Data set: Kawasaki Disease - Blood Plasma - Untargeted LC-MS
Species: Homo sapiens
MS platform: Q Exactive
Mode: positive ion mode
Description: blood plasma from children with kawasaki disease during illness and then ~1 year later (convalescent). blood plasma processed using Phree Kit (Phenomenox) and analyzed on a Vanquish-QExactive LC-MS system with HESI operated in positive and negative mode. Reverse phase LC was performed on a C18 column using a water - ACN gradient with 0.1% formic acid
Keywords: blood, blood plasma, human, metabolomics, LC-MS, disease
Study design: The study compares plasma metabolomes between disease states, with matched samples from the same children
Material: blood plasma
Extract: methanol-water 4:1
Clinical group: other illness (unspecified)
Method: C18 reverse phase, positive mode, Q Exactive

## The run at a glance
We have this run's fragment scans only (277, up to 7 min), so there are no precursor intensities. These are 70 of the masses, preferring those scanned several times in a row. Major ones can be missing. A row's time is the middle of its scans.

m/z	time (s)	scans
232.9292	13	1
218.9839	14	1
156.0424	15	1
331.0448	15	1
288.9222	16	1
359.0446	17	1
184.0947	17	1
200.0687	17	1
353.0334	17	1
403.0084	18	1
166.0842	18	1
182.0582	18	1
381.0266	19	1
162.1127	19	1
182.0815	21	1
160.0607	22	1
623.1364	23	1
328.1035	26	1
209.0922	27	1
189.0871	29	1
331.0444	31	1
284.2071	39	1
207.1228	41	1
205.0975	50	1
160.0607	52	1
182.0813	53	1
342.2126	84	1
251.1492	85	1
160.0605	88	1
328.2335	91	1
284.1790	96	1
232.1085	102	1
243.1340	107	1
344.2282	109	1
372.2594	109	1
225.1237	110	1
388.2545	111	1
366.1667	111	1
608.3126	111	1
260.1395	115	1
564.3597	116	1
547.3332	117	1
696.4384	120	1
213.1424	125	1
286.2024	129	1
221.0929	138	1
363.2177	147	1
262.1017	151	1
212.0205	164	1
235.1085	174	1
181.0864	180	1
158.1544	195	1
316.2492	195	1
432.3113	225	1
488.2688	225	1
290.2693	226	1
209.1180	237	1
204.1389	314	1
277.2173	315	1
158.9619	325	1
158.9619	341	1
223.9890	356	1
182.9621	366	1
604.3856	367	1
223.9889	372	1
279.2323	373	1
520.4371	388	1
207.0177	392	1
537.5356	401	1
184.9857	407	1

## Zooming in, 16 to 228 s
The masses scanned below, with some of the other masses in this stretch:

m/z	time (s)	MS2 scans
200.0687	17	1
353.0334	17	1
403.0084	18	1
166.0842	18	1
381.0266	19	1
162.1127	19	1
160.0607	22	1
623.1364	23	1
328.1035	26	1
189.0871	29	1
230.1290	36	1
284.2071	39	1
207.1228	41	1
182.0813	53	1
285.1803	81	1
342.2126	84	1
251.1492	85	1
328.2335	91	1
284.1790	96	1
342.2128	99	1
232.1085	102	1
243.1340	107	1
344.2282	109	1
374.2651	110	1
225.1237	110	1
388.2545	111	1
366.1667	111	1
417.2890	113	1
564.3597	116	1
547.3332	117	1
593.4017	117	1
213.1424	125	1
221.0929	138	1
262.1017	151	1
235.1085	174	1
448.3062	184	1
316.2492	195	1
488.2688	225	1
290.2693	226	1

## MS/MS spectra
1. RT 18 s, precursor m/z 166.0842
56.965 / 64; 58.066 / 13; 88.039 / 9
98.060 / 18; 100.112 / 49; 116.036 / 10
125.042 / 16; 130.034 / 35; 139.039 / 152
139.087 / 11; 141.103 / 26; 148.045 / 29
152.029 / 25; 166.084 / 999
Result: Ion formula probably C7H13NNaO2+. This ion alone may not settle the call.

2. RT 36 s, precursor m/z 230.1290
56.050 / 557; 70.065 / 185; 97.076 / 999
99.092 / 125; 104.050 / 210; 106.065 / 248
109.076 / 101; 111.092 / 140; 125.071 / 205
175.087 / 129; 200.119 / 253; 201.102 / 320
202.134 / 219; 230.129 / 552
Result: Ion formula probably C13H16N3O+. (p = 0.67).
Assigned peaks:
- 56.050 = C3H6N+
- 70.065 = C4H8N+
- 97.076 = C5H9N2+
- 99.092 = C5H11N2+
- 104.050 = C7H6N+
- 106.065 = C7H8N+
- 109.076 = C6H9N2+
- 111.092 = C6H11N2+
- 125.071 = C6H9N2O+
- 175.087 = C10H11N2O+ (C3H5N lost)
- 200.119 = C12H14N3+ (CH2O lost)
- 201.102 = C12H13N2O+ (CH3N lost)
- 202.134 = C12H16N3+ (CO lost)
- 230.129 = precursor

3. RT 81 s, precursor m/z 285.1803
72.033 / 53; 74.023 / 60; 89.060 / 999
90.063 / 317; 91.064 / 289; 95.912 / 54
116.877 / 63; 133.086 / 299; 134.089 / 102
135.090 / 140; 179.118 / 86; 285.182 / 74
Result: Low-mass fragments fit 133.086 C6H13O3+, 89.060 C4H9O2+.

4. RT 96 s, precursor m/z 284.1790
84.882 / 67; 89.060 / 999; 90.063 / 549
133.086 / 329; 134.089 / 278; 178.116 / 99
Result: Not annotated.

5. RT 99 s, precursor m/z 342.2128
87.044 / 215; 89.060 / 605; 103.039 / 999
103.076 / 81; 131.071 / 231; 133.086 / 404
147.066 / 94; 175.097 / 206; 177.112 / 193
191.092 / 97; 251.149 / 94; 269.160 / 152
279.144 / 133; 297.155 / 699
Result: Tentatively CCOC(=O)COCCOCCOCCOCCOCCO or a related isomer (C14H28O8, [M+NH4]+). (p = 0.51).
Assigned peaks:
- 87.044 = C4H7O2+
- 89.060 = C4H9O2+
- 103.039 = C4H7O3+
- 103.076 = C5H11O2+
- 131.071 = C6H11O3+
- 133.086 = C6H13O3+
- 147.066 = C6H11O4+
- 175.097 = C8H15O4+
- 177.112 = C8H17O4+
- 251.149 = C11H23O6+ (C3H9NO2 lost)
- 269.160 = C11H25O7+ (C3H7NO lost)
- 279.144 = C12H23O7+
- 297.155 = C12H25O8+ (C2H7N lost)
Ranked candidates for C14H28O8 [M+NH4]+:
- CCOC(=O)COCCOCCOCCOCCOCCO 0.42
- not listed 0.58

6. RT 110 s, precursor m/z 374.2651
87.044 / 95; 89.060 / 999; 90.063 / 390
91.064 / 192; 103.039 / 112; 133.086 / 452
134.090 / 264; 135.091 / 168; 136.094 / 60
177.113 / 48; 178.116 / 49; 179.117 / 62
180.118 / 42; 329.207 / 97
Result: Low-mass fragments fit 133.086 C6H13O3+, 103.039 C4H7O3+, 89.060 C4H9O2+, 87.044 C4H7O2+.

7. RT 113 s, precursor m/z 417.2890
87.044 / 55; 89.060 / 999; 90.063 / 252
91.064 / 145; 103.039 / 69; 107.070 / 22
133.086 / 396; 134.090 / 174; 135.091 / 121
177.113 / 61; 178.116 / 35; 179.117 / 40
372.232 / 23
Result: Ion formula probably C18H42NO9+. The selected precursor is its M+1 isotope peak. (p = 0.70)

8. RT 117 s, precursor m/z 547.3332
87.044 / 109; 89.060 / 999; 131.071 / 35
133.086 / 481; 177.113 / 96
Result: Likely dodecaethylene glycol, OCCOCCOCCOCCOCCOCCOCCOCCOCCOCCOCCOCCO (C24H50O13, [M+H]+). (p = 0.84). Class: Organooxygen compounds.
Assigned peaks:
- 87.044 = C4H7O2+
- 89.060 = C4H9O2+ (piece *CCOCCO)
- 133.086 = C6H13O3+ (piece *CCOCCOCCO)
- 177.113 = C8H17O4+ (piece *CCOCCOCCOCCO)
Ranked candidates for C24H50O13 [M+H]+:
- dodecaethylene glycol, OCCOCCOCCOCCOCCOCCOCCOCCOCCOCCOCCOCCO 0.84
- not listed 0.16

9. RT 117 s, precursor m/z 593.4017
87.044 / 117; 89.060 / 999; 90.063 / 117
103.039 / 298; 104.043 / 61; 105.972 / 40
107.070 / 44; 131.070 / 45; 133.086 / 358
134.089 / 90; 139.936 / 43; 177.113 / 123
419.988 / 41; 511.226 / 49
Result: Low-mass fragments fit 133.086 C6H13O3+, 103.039 C4H7O3+, 89.060 C4H9O2+, 87.044 C4H7O2+.

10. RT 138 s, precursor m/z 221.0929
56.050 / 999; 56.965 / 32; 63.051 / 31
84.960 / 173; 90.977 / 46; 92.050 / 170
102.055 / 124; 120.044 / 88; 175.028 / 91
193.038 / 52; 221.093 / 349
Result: C11H13N2O3+; most likely C11H12N2O3 as [M+H]+. No structure assigned. (p = 0.88).
Assigned peaks:
- 56.050 = C3H6N+
- 92.050 = C6H6N+
- 102.055 = C4H8NO2+
- 120.044 = C7H6NO+
- 221.093 = precursor
Ranked candidates for C11H12N2O3 [M+H]+:
- 1-(phenylcarbamoyl)azetidine-2-carboxylic acid, O=C(O)C1CCN1C(=O)Nc1ccccc1 0.16
- not listed 0.84

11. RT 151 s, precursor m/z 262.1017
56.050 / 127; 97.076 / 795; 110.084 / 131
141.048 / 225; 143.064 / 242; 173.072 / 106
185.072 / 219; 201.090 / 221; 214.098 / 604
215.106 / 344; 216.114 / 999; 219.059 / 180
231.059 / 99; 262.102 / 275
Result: Candidate ion formulas, none certain: C13H16N3OS+ 0.72. Top candidate: [M+H]+ of C13H15N3OS. If C13H16N3OS+: fragment formulas: 231.059 C12H11N2OS+, 219.059 C11H11N2OS+, 216.114 C12H14N3O+, 214.098 C12H12N3O+, 185.072 C11H9N2O+, 173.072 C10H9N2O+, 143.064 C6H11N2S+, 141.048 C6H9N2S+, 97.076 C5H9N2+, 56.050 C3H6N+. Losses from the precursor: CH4S to 214.098.

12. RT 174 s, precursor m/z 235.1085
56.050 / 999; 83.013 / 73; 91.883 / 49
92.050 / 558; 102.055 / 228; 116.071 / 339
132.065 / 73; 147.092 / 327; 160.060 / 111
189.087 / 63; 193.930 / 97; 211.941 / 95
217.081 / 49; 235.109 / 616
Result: Composition C12H15N2O3+; not identified further. (p = 0.99).
Assigned peaks:
- 56.050 = C3H6N+
- 83.013 = C4H3O2+
- 92.050 = C6H6N+
- 102.055 = C4H8NO2+
- 116.071 = C5H10NO2+
- 132.065 = C5H10NO3+
- 147.092 = C9H11N2+ (C3H4O3 lost)
- 235.109 = precursor

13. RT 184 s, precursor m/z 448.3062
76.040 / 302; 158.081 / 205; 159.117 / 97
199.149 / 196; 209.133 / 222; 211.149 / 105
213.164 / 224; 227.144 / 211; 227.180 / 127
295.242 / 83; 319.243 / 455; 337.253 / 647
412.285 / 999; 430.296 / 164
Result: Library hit: glycocholic acid; C26H43NO6; [M+H-H2O]+; C1(O)CC2C(C(O)CC3CC(O)CCC32C)C2CCC(C(C)CCC(=O)NCC(=O)O)C12C.
Assigned peaks:
- 76.040 = C2H6NO2+
- 158.081 = C7H12NO3+ (piece *C(C)CCC(=O)NCC(=O)O)
- 159.117 = C12H15+
- 199.149 = C15H19+
- 209.133 = C16H17+
- 211.149 = C16H19+
- 213.164 = C16H21+
- 227.144 = C16H19O+
- 227.180 = C17H23+
- 319.243 = C24H31+
- 337.253 = C24H33O+
- 412.285 = C26H38NO3+ (2 H2O lost)
- 430.296 = C26H40NO4+ (H2O lost)

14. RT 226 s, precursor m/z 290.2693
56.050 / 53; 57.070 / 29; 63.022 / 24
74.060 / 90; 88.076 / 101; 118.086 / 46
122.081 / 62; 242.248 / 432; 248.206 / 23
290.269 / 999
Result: Composition C16H36NO3+; not identified further. (p = 0.99). Class: Organonitrogen compounds.
Assigned peaks:
- 56.050 = C3H6N+
- 57.070 = C4H9+
- 63.022 = C5H3+
- 74.060 = C3H8NO+
- 88.076 = C4H10NO+
- 118.086 = C5H12NO2+
- 122.081 = C4H12NO3+
- 242.248 = C15H32NO+ (CH4O2 lost)
- 290.269 = precursor

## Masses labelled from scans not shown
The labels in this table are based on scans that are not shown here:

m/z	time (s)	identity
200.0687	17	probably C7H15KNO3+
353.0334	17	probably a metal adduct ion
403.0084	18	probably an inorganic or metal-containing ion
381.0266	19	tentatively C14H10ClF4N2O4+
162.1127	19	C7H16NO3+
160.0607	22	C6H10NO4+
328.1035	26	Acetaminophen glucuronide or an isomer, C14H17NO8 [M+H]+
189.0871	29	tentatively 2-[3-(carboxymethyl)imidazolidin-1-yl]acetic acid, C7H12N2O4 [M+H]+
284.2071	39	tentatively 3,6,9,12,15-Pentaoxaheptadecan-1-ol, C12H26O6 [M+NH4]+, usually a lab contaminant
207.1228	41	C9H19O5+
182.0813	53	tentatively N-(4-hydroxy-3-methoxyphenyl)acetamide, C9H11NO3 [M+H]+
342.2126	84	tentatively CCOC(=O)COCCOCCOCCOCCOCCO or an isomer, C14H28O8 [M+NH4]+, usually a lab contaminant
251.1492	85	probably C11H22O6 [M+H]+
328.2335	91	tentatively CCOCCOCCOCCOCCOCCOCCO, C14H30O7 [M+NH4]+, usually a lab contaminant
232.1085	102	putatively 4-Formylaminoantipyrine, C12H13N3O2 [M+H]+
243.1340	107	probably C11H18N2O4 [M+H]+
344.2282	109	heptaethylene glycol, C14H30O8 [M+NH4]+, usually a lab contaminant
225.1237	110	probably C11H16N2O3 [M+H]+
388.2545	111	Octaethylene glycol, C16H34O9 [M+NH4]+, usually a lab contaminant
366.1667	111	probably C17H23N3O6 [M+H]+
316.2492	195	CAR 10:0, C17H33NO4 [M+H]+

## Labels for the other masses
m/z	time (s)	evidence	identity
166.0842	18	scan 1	tentatively C7H13NNaO2+
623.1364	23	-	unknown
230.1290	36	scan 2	tentatively C13H16N3O+
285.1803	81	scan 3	unknown
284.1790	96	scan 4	unknown
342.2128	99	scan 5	tentatively CCOC(=O)COCCOCCOCCOCCOCCO or an isomer, C14H28O8 [M+NH4]+, usually a lab contaminant
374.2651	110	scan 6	unknown
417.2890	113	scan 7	perhaps an isotope peak of C18H42NO9+
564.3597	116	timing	probably [M+NH4]+ of the molecule that gives 547.3332 (likely dodecaethylene glycol), usually a lab contaminant
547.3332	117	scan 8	likely dodecaethylene glycol, C24H50O13 [M+H]+, usually a lab contaminant
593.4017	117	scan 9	unknown
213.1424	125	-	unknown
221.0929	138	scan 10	probably C11H12N2O3 [M+H]+
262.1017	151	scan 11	unknown
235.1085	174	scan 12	C12H15N2O3+
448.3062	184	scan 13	putatively glycocholic acid, C26H43NO6 [M+H-H2O]+
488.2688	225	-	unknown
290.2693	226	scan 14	C16H36NO3+

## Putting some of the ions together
- At 117 s, 2 masses probably come from one molecule, likely dodecaethylene glycol (C24H50O13), usually a lab contaminant: 547.3332 [M+H]+ and 564.3597 [M+NH4]+.